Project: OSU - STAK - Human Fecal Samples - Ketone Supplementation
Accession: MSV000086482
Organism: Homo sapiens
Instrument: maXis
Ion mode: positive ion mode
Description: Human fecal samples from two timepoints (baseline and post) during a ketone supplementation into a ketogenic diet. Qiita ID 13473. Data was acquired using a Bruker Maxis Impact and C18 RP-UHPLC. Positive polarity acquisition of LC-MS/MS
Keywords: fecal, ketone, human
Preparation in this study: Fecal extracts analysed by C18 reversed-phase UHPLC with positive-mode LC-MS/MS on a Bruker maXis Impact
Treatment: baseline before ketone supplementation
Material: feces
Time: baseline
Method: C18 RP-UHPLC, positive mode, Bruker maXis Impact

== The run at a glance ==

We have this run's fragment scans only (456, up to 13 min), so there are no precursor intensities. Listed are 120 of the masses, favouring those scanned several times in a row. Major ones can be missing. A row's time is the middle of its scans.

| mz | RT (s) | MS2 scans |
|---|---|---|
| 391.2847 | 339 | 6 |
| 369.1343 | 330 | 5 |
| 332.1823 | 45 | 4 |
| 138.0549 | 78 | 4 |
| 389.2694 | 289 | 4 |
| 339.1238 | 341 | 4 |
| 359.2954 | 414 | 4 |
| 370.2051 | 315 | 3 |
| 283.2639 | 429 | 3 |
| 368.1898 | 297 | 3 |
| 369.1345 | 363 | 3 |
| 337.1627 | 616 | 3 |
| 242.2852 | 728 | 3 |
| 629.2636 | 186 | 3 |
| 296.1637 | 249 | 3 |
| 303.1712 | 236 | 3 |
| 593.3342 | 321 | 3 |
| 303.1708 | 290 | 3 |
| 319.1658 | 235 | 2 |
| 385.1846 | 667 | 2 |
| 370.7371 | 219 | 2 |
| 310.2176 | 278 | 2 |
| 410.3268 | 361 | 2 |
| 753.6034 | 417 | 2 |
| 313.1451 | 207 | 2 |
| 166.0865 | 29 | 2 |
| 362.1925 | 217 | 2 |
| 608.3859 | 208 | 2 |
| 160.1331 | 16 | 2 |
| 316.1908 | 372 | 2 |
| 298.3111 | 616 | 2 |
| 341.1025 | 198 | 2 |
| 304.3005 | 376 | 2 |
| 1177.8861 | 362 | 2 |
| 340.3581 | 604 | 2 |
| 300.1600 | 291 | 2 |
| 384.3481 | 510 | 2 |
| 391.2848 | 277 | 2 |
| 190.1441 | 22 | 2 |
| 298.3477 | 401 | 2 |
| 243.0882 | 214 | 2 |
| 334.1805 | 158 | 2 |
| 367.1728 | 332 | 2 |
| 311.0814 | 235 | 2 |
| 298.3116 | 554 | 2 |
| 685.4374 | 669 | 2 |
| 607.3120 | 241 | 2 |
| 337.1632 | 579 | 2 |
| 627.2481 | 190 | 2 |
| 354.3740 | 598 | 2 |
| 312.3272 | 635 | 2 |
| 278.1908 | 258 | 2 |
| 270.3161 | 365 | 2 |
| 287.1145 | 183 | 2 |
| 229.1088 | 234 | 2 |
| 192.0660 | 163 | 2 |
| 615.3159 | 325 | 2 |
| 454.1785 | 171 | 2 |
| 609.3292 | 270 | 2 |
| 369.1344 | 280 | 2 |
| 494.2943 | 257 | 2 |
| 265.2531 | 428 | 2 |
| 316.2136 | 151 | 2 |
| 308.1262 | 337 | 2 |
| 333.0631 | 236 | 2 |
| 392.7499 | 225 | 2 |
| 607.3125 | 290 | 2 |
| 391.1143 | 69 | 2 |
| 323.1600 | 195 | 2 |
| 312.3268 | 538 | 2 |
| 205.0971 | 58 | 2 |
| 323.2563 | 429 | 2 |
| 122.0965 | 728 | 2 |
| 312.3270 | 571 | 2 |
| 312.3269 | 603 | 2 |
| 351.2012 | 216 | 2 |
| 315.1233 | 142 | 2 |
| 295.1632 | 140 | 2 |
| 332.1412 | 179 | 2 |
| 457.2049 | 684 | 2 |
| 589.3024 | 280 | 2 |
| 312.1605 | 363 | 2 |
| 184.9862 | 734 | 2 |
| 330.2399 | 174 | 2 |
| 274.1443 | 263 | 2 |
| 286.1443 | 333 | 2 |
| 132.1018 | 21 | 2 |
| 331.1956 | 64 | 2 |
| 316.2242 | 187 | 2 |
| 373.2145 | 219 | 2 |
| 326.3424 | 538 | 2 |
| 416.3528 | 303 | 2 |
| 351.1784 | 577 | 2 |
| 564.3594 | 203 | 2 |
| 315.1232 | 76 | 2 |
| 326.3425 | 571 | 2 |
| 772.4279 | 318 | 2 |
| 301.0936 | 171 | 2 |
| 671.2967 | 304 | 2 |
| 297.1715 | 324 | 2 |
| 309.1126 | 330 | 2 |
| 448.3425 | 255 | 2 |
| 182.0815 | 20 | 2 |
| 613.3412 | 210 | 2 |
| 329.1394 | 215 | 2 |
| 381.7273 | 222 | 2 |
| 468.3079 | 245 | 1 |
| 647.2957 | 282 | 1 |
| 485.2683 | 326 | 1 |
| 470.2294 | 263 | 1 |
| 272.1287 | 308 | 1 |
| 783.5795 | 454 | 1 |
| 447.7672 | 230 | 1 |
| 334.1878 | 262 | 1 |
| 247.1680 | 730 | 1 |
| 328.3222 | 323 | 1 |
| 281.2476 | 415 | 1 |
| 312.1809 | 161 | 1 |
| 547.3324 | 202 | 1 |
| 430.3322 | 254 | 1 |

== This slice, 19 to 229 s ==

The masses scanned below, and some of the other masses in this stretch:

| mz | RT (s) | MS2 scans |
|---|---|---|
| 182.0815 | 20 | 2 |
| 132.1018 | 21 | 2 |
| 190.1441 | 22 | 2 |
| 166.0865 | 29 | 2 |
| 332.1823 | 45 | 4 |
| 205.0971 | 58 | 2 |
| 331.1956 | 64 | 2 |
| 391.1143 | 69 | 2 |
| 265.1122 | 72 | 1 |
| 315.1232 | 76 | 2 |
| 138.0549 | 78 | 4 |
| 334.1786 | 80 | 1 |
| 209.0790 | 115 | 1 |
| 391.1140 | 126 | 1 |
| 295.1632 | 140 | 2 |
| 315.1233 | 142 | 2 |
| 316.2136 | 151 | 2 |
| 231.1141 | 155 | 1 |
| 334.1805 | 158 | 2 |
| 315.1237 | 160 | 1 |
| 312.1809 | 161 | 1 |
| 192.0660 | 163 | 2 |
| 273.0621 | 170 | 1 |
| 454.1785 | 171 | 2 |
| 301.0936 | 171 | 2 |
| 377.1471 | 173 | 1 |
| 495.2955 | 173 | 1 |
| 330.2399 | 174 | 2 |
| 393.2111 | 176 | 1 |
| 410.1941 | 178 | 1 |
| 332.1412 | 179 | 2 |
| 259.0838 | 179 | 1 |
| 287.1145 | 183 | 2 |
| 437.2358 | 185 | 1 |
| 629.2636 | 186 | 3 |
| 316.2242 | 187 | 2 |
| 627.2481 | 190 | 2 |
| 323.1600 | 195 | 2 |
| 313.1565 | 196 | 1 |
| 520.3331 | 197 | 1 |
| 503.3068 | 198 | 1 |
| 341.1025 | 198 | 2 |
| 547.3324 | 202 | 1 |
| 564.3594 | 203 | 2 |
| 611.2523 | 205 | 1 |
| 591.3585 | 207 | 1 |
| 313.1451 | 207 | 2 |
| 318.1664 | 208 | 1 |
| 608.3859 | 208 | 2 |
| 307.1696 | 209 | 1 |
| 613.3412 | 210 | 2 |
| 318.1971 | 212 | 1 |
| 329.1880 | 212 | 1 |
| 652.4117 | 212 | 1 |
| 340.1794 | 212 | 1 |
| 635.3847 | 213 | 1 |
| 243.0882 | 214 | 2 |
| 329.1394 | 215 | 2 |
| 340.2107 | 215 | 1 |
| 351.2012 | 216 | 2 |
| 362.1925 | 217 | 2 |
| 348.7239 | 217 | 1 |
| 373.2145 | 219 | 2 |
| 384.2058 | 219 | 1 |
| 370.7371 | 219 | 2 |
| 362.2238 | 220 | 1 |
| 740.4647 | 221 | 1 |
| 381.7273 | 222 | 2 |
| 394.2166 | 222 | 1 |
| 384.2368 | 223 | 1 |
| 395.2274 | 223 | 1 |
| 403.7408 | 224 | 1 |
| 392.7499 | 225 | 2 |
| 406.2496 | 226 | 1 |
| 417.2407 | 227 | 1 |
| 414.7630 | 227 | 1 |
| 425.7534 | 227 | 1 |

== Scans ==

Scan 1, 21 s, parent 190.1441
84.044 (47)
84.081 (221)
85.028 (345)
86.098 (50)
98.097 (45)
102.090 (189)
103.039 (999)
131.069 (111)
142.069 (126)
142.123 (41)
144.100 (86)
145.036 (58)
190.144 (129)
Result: Tentatively [(2R)-4-ethoxy-2-hydroxy-4-oxobutyl]-trimethylazanium, CCOC(=O)CC(O)C[N+](C)(C)C (C9H20NO3, [M]+). Estimated probability 0.67.
Peak assignments: 84.044: C4H6NO+; 84.081: C5H10N+; 85.028: C4H5O2+; 98.097: C6H12N+ loss of C3H8O3; 103.039: C4H7O3+ loss of C5H13N; 142.123: C8H16NO+ loss of CH4O2; 190.144: C9H20NO3+ (precursor)
Chance of each structure for C9H20NO3 [M]+: [(2R)-4-ethoxy-2-hydroxy-4-oxobutyl]-trimethylazanium, CCOC(=O)CC(O)C[N+](C)(C)C (0.67); something else (0.33)

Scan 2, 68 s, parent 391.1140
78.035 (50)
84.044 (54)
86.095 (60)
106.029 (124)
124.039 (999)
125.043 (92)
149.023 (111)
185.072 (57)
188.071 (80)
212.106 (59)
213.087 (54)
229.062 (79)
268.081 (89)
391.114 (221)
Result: Tentatively O=C(OC1C(O)C(O)C(OC(=O)c2cccnc2)C(O)C1O)c1cccnc1 or a related isomer (C18H18N2O8, [M+H]+). Estimated probability 0.51.
Peak assignments: 84.044: C4H6NO+; 106.029: C6H4NO+; 124.039: C6H6NO2+; 149.023: C8H5O3+; 188.071: C11H10NO2+; 212.106: C14H14NO+; 213.087: C9H13N2O4+; 229.062: C12H9N2O3+; 268.081: C12H14NO6+; 391.114: C18H19N2O8+ (precursor)
Chance of each structure for C18H18N2O8 [M+H]+: O=C(OC1C(O)C(O)C(OC(=O)c2cccnc2)C(O)C1O)c1cccnc1 (0.14); O=C(OCC1OC(OC(=O)c2cccnc2)C(O)C(O)C1O)c1cccnc1 (in silico) (0.05); something else (0.81)

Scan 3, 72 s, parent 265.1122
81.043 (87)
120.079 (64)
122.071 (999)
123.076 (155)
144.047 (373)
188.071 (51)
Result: Ion formula C12H17N4OS+; adduct and structure open. Estimated probability 1.00.
Peak assignments: 122.071: C6H8N3+; 144.047: C6H10NOS+

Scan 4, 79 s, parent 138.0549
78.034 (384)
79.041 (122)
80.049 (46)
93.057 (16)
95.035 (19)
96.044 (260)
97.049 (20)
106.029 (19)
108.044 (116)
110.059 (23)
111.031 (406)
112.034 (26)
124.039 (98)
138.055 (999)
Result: Level 3: C7H7NO2 | [M+H]+ | Methyl nicotinate or isomer | C(=O)(OC)c1cccnc1.
Peak assignments: 78.034: C5H4N+ loss of C2H4O2; 79.041: C5H5N+•; 80.049: C5H6N+ loss of C2H2O2; 96.044: C5H6NO+ loss of C2H2O; 106.029: C6H4NO+ loss of CH4O; 108.044: C6H6NO+ loss of CH2O; 110.059: C6H8NO+ loss of CO; 111.031: C5H5NO2+•; 124.039: C6H6NO2+ loss of CH2; 138.055: C7H8NO2+ (precursor)

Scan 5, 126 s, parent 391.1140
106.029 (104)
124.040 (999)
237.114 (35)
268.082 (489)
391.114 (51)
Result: Tentatively O=C(OC1C(O)C(O)C(OC(=O)c2cccnc2)C(O)C1O)c1cccnc1 or a related isomer (C18H18N2O8, [M+H]+). Estimated probability 0.52.
Peak assignments: 106.029: C6H4NO+; 124.040: C6H6NO2+; 268.082: C12H14NO6+; 391.114: C18H19N2O8+ (precursor)
Chance of each structure for C18H18N2O8 [M+H]+: O=C(OC1C(O)C(O)C(OC(=O)c2cccnc2)C(O)C1O)c1cccnc1 (0.11); O=C(OCC1OC(OC(=O)c2cccnc2)C(O)C(O)C1O)c1cccnc1 (in silico) (0.05); something else (0.84)

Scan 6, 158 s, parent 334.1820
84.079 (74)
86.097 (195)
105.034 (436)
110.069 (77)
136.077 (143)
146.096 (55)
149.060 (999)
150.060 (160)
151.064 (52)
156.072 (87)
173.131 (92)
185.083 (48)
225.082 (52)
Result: By mass alone: 146.096 C10H12N+, 86.097 C5H12N+. Possible markers: 86.097 (leucine or isoleucine immonium).

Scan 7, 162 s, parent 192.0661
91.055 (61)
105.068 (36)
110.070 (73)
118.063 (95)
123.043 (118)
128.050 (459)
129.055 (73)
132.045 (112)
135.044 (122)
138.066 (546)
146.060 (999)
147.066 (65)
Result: [M+H]+ of C10H9NO3, probably (2-oxo-2,3-dihydro-1H-indol-3-yl)acetic acid, O=C(O)CC1C(O)=Nc2ccccc21. Estimated probability 0.84.
Peak assignments: 91.055: C7H7+ benzyl/tropylium; 128.050: C9H6N+ loss of CH2O2 + H2O; 132.045: C8H6NO+ loss of C2H4O2; 135.044: C8H7O2+ loss of C2H3NO; 146.060: C9H8NO+ loss of CH2O2
Chance of each structure for C10H9NO3 [M+H]+: (2-oxo-2,3-dihydro-1H-indol-3-yl)acetic acid, O=C(O)CC1C(O)=Nc2ccccc21 (0.84); something else (0.16)

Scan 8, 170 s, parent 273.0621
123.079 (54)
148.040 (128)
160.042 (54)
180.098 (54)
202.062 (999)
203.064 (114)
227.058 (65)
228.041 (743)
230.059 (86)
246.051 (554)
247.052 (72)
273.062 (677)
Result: Precursor loses HCN to 246.051, CH3NO to 228.041.

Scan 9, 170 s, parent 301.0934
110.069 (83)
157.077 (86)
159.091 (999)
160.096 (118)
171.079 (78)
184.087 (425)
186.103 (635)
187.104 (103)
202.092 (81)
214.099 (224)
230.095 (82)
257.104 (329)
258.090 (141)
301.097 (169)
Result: Tentatively 2-(7,8-dimethyl-2,4-dioxobenzo[g]pteridin-10-yl)acetic acid, Cc1cc2nc3c(=O)[nH]c(=O)nc-3n(CC(=O)O)c2cc1C (C14H12N4O4, [M+H]+). Estimated probability 0.61.
Peak assignments: 157.077: C10H9N2+; 159.091: C10H11N2+; 184.087: C11H10N3+; 186.103: C11H12N3+; 257.104: C13H13N4O2+ loss of CO2
Chance of each structure for C14H12N4O4 [M+H]+: 2-(7,8-dimethyl-2,4-dioxobenzo[g]pteridin-10-yl)acetic acid, Cc1cc2nc3c(=O)[nH]c(=O)nc-3n(CC(=O)O)c2cc1C (0.61); something else (0.39)

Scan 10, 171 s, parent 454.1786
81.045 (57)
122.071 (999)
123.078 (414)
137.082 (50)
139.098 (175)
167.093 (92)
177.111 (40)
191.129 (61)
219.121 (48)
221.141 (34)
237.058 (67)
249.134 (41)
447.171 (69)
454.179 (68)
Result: By mass alone: 167.093 C7H11N4O+, 139.098 C6H11N4+, 122.071 C6H8N3+, 81.045 C4H5N2+.

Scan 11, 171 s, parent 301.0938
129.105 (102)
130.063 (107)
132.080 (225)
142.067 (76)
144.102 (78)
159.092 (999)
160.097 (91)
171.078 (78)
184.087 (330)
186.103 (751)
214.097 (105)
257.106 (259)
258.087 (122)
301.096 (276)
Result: Tentatively 2-(7,8-dimethyl-2,4-dioxobenzo[g]pteridin-10-yl)acetic acid, Cc1cc2nc3c(=O)[nH]c(=O)nc-3n(CC(=O)O)c2cc1C (C14H12N4O4, [M+H]+). Estimated probability 0.61.
Peak assignments: 132.080: C9H10N+; 159.092: C10H11N2+; 184.087: C11H10N3+; 186.103: C11H12N3+; 214.097: C12H12N3O+ loss of C2HNO3; 258.087: C13H12N3O3+ loss of HNCO; 301.096: C14H13N4O4+ (precursor)
Chance of each structure for C14H12N4O4 [M+H]+: 2-(7,8-dimethyl-2,4-dioxobenzo[g]pteridin-10-yl)acetic acid, Cc1cc2nc3c(=O)[nH]c(=O)nc-3n(CC(=O)O)c2cc1C (0.61); something else (0.39)

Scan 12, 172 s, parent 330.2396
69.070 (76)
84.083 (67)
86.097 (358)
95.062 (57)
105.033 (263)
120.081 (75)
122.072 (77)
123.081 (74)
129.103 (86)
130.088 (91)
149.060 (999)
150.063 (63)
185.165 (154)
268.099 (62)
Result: Likely formula C16H31N3O4 ([M+H]+, ion C16H32N3O4+). A better scan would help confirm this. Estimated probability 0.90.
Peak assignments: 69.070: C5H9+; 86.097: C5H12N+; 105.033: C7H5O+; 120.081: C8H10N+; 122.072: C6H8N3+; 123.081: C8H11O+; 149.060: C9H9O2+; 185.165: C10H21N2O+
Chance of each structure for C16H31N3O4 [M+H]+: Val-Val-Ile, CCC(C)C(NC(=O)C(NC(=O)C(N)C(C)C)C(C)C)C(=O)O (0.06); Val-Val-Leu, CC(C)CC(NC(=O)C(NC(=O)C(N)C(C)C)C(C)C)C(=O)O (0.04); something else (0.90)

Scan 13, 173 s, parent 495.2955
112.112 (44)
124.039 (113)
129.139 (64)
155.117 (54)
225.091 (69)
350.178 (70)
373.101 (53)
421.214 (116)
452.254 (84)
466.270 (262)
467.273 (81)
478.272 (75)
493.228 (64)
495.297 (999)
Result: Likely formula C28H38N4O4 ([M+H]+, ion C28H39N4O4+). Estimated probability 0.93.
Peak assignments: 112.112: C7H14N+; 124.039: C6H6NO2+; 129.139: C7H17N2+; 155.117: C8H15N2O+; 225.091: C15H13O2+; 350.178: C25H22N2+•; 421.214: C25H29N2O4+ loss of C3H10N2; 452.254: C26H34N3O4+ loss of C2H5N; 466.270: C27H36N3O4+ loss of CH3N; 478.272: C28H36N3O4+ loss of NH3; 495.297: C28H39N4O4+ (precursor)
Chance of each structure for C28H38N4O4 [M+H]+: O=C1CC2NCCCNCCCCN(CCCN1)C(=O)CCc1ccc(O)c(c1)Oc1ccc2cc1 (in silico) (0.08); O=C1CC2NCCCNCCCCN(CCCN1)C(=O)C(Cc1ccc(O)cc1)c1cc2ccc1O (in silico) (0.03); something else (0.89)

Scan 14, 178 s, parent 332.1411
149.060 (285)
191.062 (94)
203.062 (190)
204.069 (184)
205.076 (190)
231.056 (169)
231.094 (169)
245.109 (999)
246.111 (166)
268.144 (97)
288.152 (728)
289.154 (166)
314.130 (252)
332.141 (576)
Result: Likely formula C17H18FN3O3 ([M+H]+, ion C17H19FN3O3+). Estimated probability 0.95.
Peak assignments: 191.062: C10H8FN2O+; 203.062: C11H8FN2O+; 231.056: C12H8FN2O2+; 231.094: C13H12FN2O+; 245.109: C14H14FN2O+ loss of C3H5NO2; 268.144: C16H18N3O+ loss of CHFO2; 288.152: C16H19FN3O+ loss of CO2; 314.130: C17H17FN3O2+ loss of H2O; 332.141: C17H19FN3O3+ (precursor)

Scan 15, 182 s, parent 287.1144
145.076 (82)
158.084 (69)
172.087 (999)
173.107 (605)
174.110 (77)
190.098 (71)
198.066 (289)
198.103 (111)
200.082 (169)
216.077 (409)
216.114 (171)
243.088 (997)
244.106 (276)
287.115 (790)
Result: Ion formula C14H15N4O3+; adduct and structure open. Estimated probability 1.00.
Peak assignments: 145.076: C9H9N2+; 172.087: C10H10N3+; 173.107: C11H13N2+; 190.098: C10H12N3O+ loss of C4H3NO2; 198.066: C11H8N3O+ loss of C3H7NO2; 198.103: C12H12N3+ loss of C2H3NO3; 200.082: C11H10N3O+ loss of C3H5NO2; 216.077: C11H10N3O2+ loss of C3H5NO; 216.114: C12H14N3O+ loss of C2HNO2; 243.088: C12H11N4O2+ loss of C2H4O; 287.115: C14H15N4O3+ (precursor)

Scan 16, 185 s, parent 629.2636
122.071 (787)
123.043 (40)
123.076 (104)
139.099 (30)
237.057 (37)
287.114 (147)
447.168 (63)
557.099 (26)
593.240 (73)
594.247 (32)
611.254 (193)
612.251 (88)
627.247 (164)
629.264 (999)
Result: Tentative formulas, best first: C32H34FN8O5+ 0.49; C31H38FN4O9+ 0.49. Precursor loses H2O to 611.254. By mass alone: 122.071 C6H8N3+.

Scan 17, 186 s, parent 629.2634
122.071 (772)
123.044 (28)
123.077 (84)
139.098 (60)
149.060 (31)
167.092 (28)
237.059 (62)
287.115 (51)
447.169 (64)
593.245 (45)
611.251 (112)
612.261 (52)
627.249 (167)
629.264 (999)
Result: C32H34FN8O5+ fits the precursor's mass; [M+H]+ of C32H33FN8O5. Structure not assigned.
Peak assignments: 122.071: C6H8N3+; 139.098: C6H11N4+; 593.245: C32H30FN8O3+ loss of 2 H2O; 611.251: C32H32FN8O4+ loss of H2O; 629.264: C32H34FN8O5+ (precursor)

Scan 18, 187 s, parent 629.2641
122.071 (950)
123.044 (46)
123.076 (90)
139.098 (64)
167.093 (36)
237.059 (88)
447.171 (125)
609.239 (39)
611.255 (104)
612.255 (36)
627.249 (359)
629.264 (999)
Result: Tentative formulas, best first: C31H41N4O8S+ 0.10. Precursor loses H2O to 611.255. By mass alone: 139.098 C6H11N4+, 122.071 C6H8N3+.

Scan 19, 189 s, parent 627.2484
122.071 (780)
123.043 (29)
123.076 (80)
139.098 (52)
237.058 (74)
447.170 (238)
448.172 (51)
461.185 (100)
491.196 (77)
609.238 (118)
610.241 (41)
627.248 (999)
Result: Tentative formulas, best first: C34H35N4O8+ 0.09. Precursor loses H2O to 609.238. By mass alone: 139.098 C6H11N4+, 122.071 C6H8N3+.

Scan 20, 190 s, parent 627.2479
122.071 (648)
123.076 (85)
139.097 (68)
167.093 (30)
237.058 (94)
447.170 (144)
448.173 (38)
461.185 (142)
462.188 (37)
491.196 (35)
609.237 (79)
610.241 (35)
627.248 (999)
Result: Tentative formulas, best first: C22H39N6O15+ 0.11; C34H35N4O8+ 0.09. Precursor loses H2O to 609.237. By mass alone: 139.097 C6H11N4+, 122.071 C6H8N3+.

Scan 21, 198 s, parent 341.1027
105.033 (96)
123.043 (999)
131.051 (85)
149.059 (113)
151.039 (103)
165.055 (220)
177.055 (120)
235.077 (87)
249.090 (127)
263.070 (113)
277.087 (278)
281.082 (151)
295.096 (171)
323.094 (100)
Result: Ion formula C19H17O6+; adduct and structure open. Estimated probability 0.99.
Peak assignments: 105.033: C7H5O+; 123.043: C7H7O2+; 149.059: C9H9O2+; 151.039: C8H7O3+; 165.055: C9H9O3+; 177.055: C10H9O3+; 249.090: C17H13O2+ loss of C2H4O4; 263.070: C17H11O3+ loss of C2H6O3; 277.087: C18H13O3+ loss of CH2O2 + H2O; 281.082: C17H13O4+ loss of C2H4O2; 295.096: C18H15O4+ loss of CH2O2

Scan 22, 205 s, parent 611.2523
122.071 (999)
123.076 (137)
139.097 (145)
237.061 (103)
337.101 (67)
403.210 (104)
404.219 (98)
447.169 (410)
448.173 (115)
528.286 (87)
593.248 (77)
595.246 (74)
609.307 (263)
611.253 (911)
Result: By mass alone: 139.097 C6H11N4+, 122.071 C6H8N3+.

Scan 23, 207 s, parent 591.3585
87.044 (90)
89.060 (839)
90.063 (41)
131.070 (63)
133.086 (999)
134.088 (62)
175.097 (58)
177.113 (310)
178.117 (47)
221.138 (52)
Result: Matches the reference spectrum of HO-PEG13-OH. Formula C26H54O14, ion [M+H]+, structure OCCOCCOCCOCCOCCOCCOCCOCCOCCOCCOCCOCCOCCO.
Peak assignments: 87.044: C4H7O2+; 89.060: C4H9O2+; 131.070: C6H11O3+; 133.086: C6H13O3+; 175.097: C8H15O4+; 177.113: C8H17O4+; 221.138: C10H21O5+

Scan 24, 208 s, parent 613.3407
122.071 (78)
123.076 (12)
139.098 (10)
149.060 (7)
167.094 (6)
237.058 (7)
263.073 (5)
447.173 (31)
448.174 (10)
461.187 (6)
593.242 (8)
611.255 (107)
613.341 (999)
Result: Comes out with scan 23, and together they fit one molecule, C26H54O14, as [M+H]+ there and [M+Na]+ here. So this ion is probably C26H54NaO14+.

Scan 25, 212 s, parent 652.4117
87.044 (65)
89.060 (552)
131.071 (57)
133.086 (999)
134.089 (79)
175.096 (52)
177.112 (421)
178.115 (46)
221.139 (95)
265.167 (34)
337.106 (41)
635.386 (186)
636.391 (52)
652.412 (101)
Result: Tentative: HO-PEG14-OH (C28H58O15, [M+NH4]+), C(COCCO)OCCOCCOCCOCCOCCOCCOCCOCCOCCOCCOCCOCCO, or a close isomer.
Peak assignments: 87.044: C4H7O2+; 89.060: C4H9O2+; 131.071: C6H11O3+; 133.086: C6H13O3+; 175.096: C8H15O4+; 177.112: C8H17O4+; 221.139: C10H21O5+; 635.386: C28H59O15+ loss of NH3; 652.412: C28H62NO15+ (precursor)

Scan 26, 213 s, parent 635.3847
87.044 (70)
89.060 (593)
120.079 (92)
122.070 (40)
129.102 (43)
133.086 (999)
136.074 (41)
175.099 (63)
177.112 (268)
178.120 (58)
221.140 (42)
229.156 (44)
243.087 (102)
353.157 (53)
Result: Appears at about the same time as scan 25, and together they fit one molecule, C28H58O15, as [M+NH4]+ there and [M+H]+ here. Tentatively HO-PEG14-OH, OCCOCCOCCOCCOCCOCCOCCOCCOCCOCCOCCOCCOCCOCCO (C28H58O15, [M+H]+). Estimated probability 0.62.
Peak assignments: 87.044: C4H7O2+; 89.060: C4H9O2+; 133.086: C6H13O3+; 177.112: C8H17O4+; 243.087: C11H15O6+
Chance of each structure for C28H58O15 [M+H]+: HO-PEG14-OH, OCCOCCOCCOCCOCCOCCOCCOCCOCCOCCOCCOCCOCCOCCO (0.62); something else (0.38)

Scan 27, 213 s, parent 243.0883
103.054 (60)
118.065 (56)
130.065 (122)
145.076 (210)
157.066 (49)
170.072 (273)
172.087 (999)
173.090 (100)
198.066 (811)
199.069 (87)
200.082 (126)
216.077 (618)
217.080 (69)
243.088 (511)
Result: Neutral formula C12H10N4O2 ([M+H]+); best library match lumichrome, SMILES O=c1[nH]c(=O)[nH]c2nc3cc(C)c(C)cc3nc12.
Peak assignments: 103.054: C8H7+; 118.065: C8H8N+; 130.065: C9H8N+; 145.076: C9H9N2+ loss of C3H2N2O2; 170.072: C10H8N3+ loss of C2H3NO2; 172.087: C10H10N3+ loss of C2HNO2; 198.066: C11H8N3O+ loss of CH3NO; 200.082: C11H10N3O+ loss of HNCO; 216.077: C11H10N3O2+ loss of HCN; 243.088: C12H11N4O2+ (precursor)

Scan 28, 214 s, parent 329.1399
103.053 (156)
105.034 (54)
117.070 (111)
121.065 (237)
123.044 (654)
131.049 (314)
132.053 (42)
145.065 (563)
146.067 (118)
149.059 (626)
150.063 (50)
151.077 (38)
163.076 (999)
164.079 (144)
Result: Ion formula C19H21O5+; adduct and structure open. Estimated probability 1.00.
Peak assignments: 105.034: C7H5O+; 117.070: C9H9+; 121.065: C8H9O+; 123.044: C7H7O2+; 131.049: C9H7O+; 145.065: C10H9O+; 149.059: C9H9O2+; 163.076: C10H11O2+
Chance of each structure: 1,7-bis(3,4-dihydroxyphenyl)-6-hydroxyheptan-3-one, O=C(CCc1ccc(O)c(O)c1)CCC(O)Cc1ccc(O)c(O)c1 as [M+H-H2O]+ (0.29); Hirsutanonol, O=C(CCc1ccc(O)c(O)c1)CC(O)CCc1ccc(O)c(O)c1 as [M+H-H2O]+ (0.10); hirsutanone, O=C(C=CCCc1ccc(O)c(O)c1)CCc1ccc(O)c(O)c1 as [M+H]+ (0.05); something else (0.56)

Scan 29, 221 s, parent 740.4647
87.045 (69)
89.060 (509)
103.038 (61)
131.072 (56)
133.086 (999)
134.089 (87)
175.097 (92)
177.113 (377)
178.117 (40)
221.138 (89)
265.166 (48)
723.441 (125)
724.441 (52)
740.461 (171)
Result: Tentatively HO-PEG16-OH, OCCOCCOCCOCCOCCOCCOCCOCCOCCOCCOCCOCCOCCOCCOCCOCCO (C32H66O17, [M+NH4]+). Estimated probability 0.67.
Peak assignments: 87.045: C4H7O2+; 89.060: C4H9O2+; 103.038: C4H7O3+; 133.086: C6H13O3+; 175.097: C8H15O4+; 177.113: C8H17O4+; 221.138: C10H21O5+; 265.166: C12H25O6+; 740.461: C32H70NO17+ (precursor)
Chance of each structure for C32H66O17 [M+NH4]+: HO-PEG16-OH, OCCOCCOCCOCCOCCOCCOCCOCCOCCOCCOCCOCCOCCOCCOCCOCCO (0.67); something else (0.33)

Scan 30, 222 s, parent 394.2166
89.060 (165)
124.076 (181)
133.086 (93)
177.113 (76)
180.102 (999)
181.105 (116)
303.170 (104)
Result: Tentative formulas, best first: C20H32N3O3S+ 0.49. By mass alone: 133.086 C6H13O3+, 124.076 C7H10NO+, 89.060 C4H9O2+. Possible markers: 89.060 (polyethylene glycol unit).

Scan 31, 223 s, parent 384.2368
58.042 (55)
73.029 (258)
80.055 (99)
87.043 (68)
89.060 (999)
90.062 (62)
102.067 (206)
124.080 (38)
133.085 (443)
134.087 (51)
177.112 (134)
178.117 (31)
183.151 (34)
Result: Tentative formulas, best first: C20H34NO6+ 0.12. By mass alone: 89.060 C4H9O2+, 73.029 C3H5O2+. Possible markers: 89.060 (polyethylene glycol unit).

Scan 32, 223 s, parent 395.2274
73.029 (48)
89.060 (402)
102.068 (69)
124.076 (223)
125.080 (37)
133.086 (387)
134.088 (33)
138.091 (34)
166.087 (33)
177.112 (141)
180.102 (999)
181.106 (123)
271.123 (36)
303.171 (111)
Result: By mass alone: 133.086 C6H13O3+, 124.076 C7H10NO+, 89.060 C4H9O2+. Possible markers: 133.086 (polyethylene glycol unit), 89.060 (polyethylene glycol unit).

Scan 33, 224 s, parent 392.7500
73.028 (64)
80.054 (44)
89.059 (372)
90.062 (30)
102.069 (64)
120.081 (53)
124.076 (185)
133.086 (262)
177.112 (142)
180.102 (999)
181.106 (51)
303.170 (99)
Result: By mass alone: 133.086 C6H13O3+, 124.076 C7H10NO+, 120.081 C8H10N+, 89.059 C4H9O2+, 73.028 C3H5O2+. Possible markers: 133.086 (polyethylene glycol unit), 89.059 (polyethylene glycol unit).

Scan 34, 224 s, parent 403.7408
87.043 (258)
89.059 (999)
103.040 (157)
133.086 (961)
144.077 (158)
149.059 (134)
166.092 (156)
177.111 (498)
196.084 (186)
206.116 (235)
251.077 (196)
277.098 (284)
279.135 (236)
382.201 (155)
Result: By mass alone: 133.086 C6H13O3+, 89.059 C4H9O2+. Possible markers: 133.086 (polyethylene glycol unit), 89.059 (polyethylene glycol unit).

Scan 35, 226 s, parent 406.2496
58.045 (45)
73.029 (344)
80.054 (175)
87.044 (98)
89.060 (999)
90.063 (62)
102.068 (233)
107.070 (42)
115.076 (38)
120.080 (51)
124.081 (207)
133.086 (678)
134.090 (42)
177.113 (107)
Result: By mass alone: 120.080 C8H10N+, 89.060 C4H9O2+, 87.044 C4H7O2+, 73.029 C3H5O2+. Possible markers: 89.060 (polyethylene glycol unit).

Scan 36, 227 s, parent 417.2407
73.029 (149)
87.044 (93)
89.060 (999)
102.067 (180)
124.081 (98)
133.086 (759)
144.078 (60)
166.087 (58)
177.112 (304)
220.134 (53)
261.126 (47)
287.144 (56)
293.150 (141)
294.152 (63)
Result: Probably not a sample metabolite as such: magnesium adduct ion, MgC13H37N4O9+. Estimated probability 0.59.

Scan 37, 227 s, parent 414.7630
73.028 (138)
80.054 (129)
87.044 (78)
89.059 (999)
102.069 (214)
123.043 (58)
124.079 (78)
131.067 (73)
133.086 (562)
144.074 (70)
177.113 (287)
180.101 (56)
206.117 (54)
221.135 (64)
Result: By mass alone: 133.086 C6H13O3+, 89.059 C4H9O2+, 87.044 C4H7O2+, 73.028 C3H5O2+. Possible markers: 133.086 (polyethylene glycol unit), 89.059 (polyethylene glycol unit).

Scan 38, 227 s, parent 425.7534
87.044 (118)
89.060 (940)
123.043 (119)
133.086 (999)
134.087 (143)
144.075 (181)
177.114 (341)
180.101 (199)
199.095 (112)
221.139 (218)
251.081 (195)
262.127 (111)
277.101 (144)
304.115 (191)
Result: By mass alone: 133.086 C6H13O3+, 89.060 C4H9O2+, 87.044 C4H7O2+. Possible markers: 133.086 (polyethylene glycol unit), 89.060 (polyethylene glycol unit).

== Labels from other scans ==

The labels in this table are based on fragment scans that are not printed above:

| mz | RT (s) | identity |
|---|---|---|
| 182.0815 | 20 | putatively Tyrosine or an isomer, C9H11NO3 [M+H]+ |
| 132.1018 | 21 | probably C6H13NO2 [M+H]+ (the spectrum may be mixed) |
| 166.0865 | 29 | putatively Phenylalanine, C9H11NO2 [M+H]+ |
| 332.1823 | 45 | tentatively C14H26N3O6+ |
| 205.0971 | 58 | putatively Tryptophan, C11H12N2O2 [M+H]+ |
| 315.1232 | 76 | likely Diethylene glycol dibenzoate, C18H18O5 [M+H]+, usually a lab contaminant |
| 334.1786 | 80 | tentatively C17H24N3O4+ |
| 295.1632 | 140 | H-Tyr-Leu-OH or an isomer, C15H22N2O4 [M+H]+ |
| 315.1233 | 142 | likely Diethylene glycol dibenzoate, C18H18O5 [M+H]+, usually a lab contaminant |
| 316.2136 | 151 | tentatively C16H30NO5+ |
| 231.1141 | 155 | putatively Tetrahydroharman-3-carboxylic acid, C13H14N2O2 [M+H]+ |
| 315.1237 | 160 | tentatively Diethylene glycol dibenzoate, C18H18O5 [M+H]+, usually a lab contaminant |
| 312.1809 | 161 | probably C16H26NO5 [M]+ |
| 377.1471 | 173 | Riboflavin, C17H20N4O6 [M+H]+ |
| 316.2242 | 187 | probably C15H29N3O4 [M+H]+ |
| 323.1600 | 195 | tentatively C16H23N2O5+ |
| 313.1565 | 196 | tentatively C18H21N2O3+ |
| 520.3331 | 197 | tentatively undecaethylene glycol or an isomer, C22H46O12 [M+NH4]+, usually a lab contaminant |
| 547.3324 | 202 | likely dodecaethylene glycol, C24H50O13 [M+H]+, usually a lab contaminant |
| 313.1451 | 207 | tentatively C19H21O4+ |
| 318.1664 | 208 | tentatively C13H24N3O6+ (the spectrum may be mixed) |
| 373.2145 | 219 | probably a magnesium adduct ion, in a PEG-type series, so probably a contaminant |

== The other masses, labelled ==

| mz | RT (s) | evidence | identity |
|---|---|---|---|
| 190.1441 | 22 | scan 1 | tentatively [(2R)-4-ethoxy-2-hydroxy-4-oxobutyl]-trimethylazanium, C9H20NO3 [M]+ |
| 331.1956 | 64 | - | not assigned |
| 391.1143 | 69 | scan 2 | tentatively O=C(OC1C(O)C(O)C(OC(=O)c2cccnc2)C(O)C1O)c1cccnc1 or an isomer, C18H18N2O8 [M+H]+ |
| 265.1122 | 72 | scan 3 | C12H17N4OS+ |
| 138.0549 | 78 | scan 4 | tentatively Methyl nicotinate or an isomer, C7H7NO2 [M+H]+ |
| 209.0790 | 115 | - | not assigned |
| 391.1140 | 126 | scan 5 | tentatively O=C(OC1C(O)C(O)C(OC(=O)c2cccnc2)C(O)C1O)c1cccnc1 or an isomer, C18H18N2O8 [M+H]+ |
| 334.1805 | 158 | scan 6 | not assigned |
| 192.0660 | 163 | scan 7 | likely (2-oxo-2,3-dihydro-1H-indol-3-yl)acetic acid, C10H9NO3 [M+H]+ |
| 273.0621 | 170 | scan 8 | not assigned |
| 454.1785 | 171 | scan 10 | not assigned |
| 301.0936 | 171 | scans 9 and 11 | tentatively 2-(7,8-dimethyl-2,4-dioxobenzo[g]pteridin-10-yl)acetic acid, C14H12N4O4 [M+H]+ |
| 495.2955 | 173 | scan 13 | probably C28H38N4O4 [M+H]+ |
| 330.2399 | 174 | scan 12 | probably C16H31N3O4 [M+H]+ |
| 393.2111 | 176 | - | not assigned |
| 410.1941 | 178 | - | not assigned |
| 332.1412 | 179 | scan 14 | probably C17H18FN3O3 [M+H]+ |
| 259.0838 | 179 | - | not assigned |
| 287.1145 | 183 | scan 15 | C14H15N4O3+ |
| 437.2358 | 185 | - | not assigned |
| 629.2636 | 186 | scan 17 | probably C32H33FN8O5 [M+H]+ |
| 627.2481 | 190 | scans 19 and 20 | not assigned |
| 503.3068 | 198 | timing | probably [M+H]+ of the molecule that gives 520.3331 (tentatively undecaethylene glycol or an isomer), usually a lab contaminant |
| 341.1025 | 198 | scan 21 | C19H17O6+ |
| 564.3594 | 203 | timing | probably [M+NH4]+ of the molecule that gives 547.3324 (likely dodecaethylene glycol), usually a lab contaminant |
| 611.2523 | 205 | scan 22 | not assigned |
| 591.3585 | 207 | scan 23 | putatively HO-PEG13-OH, C26H54O14 [M+H]+, usually a lab contaminant |
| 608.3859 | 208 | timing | probably [M+NH4]+ of the molecule that gives 591.3585 (putatively HO-PEG13-OH), usually a lab contaminant |
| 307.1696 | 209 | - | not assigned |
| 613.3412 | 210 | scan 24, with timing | probably [M+Na]+ of the molecule that gives 591.3585 (putatively HO-PEG13-OH), usually a lab contaminant |
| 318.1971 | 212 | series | likely an ethoxylated polymer, one of a series 44.026 Da apart in neutral mass |
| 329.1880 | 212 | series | likely an ethoxylated polymer, one of a series 44.026 Da apart in neutral mass |
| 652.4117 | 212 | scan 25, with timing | probably [M+NH4]+ of the molecule that gives 635.3847 (tentatively HO-PEG14-OH), usually a lab contaminant |
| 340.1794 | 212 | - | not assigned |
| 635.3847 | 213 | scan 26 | tentatively HO-PEG14-OH, C28H58O15 [M+H]+, usually a lab contaminant |
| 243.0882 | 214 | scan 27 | putatively lumichrome, C12H10N4O2 [M+H]+ |
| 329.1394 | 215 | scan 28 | C19H21O5+ |
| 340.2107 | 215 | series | likely an ethoxylated polymer, one of a series 44.026 Da apart in neutral mass |
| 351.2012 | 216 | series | likely an ethoxylated polymer, one of a series 44.026 Da apart in neutral mass |
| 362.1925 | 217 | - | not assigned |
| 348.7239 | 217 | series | likely an ethoxylated polymer, one of a series 44.026 Da apart in neutral mass |
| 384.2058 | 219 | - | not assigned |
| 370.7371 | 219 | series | likely an ethoxylated polymer, one of a series 44.026 Da apart in neutral mass |
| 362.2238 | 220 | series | likely an ethoxylated polymer, one of a series 44.026 Da apart in neutral mass |
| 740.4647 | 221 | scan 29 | tentatively HO-PEG16-OH, C32H66O17 [M+NH4]+, usually a lab contaminant |
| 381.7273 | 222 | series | likely an ethoxylated polymer, one of a series 44.026 Da apart in neutral mass |
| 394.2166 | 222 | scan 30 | not assigned |
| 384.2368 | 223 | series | likely an ethoxylated polymer, one of a series 44.026 Da apart in neutral mass |
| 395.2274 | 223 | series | likely an ethoxylated polymer, one of a series 44.026 Da apart in neutral mass |
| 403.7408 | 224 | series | likely an ethoxylated polymer, one of a series 44.026 Da apart in neutral mass |
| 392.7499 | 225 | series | likely an ethoxylated polymer, one of a series 44.026 Da apart in neutral mass |
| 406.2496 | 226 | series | likely an ethoxylated polymer, one of a series 44.026 Da apart in neutral mass |
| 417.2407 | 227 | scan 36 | probably a magnesium adduct ion, in a PEG-type series, so probably a contaminant |
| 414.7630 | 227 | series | likely an ethoxylated polymer, one of a series 44.026 Da apart in neutral mass |
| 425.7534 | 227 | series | likely an ethoxylated polymer, one of a series 44.026 Da apart in neutral mass |

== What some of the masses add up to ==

- At 197 s, 2 masses probably come from one molecule, tentatively undecaethylene glycol or an isomer (C22H46O12), usually a lab contaminant: 520.3331 [M+NH4]+ and 503.3068 [M+H]+.
- At 202 s, 2 masses probably come from one molecule, likely dodecaethylene glycol (C24H50O13), usually a lab contaminant: 547.3324 [M+H]+ and 564.3594 [M+NH4]+.
- At 207 s, 3 masses probably come from one molecule, putatively HO-PEG13-OH (C26H54O14), usually a lab contaminant: 591.3585 [M+H]+, 613.3412 [M+Na]+ and 608.3859 [M+NH4]+.
- At 213 s, 2 masses probably come from one molecule, tentatively HO-PEG14-OH (C28H58O15), usually a lab contaminant: 635.3847 [M+H]+ and 652.4117 [M+NH4]+.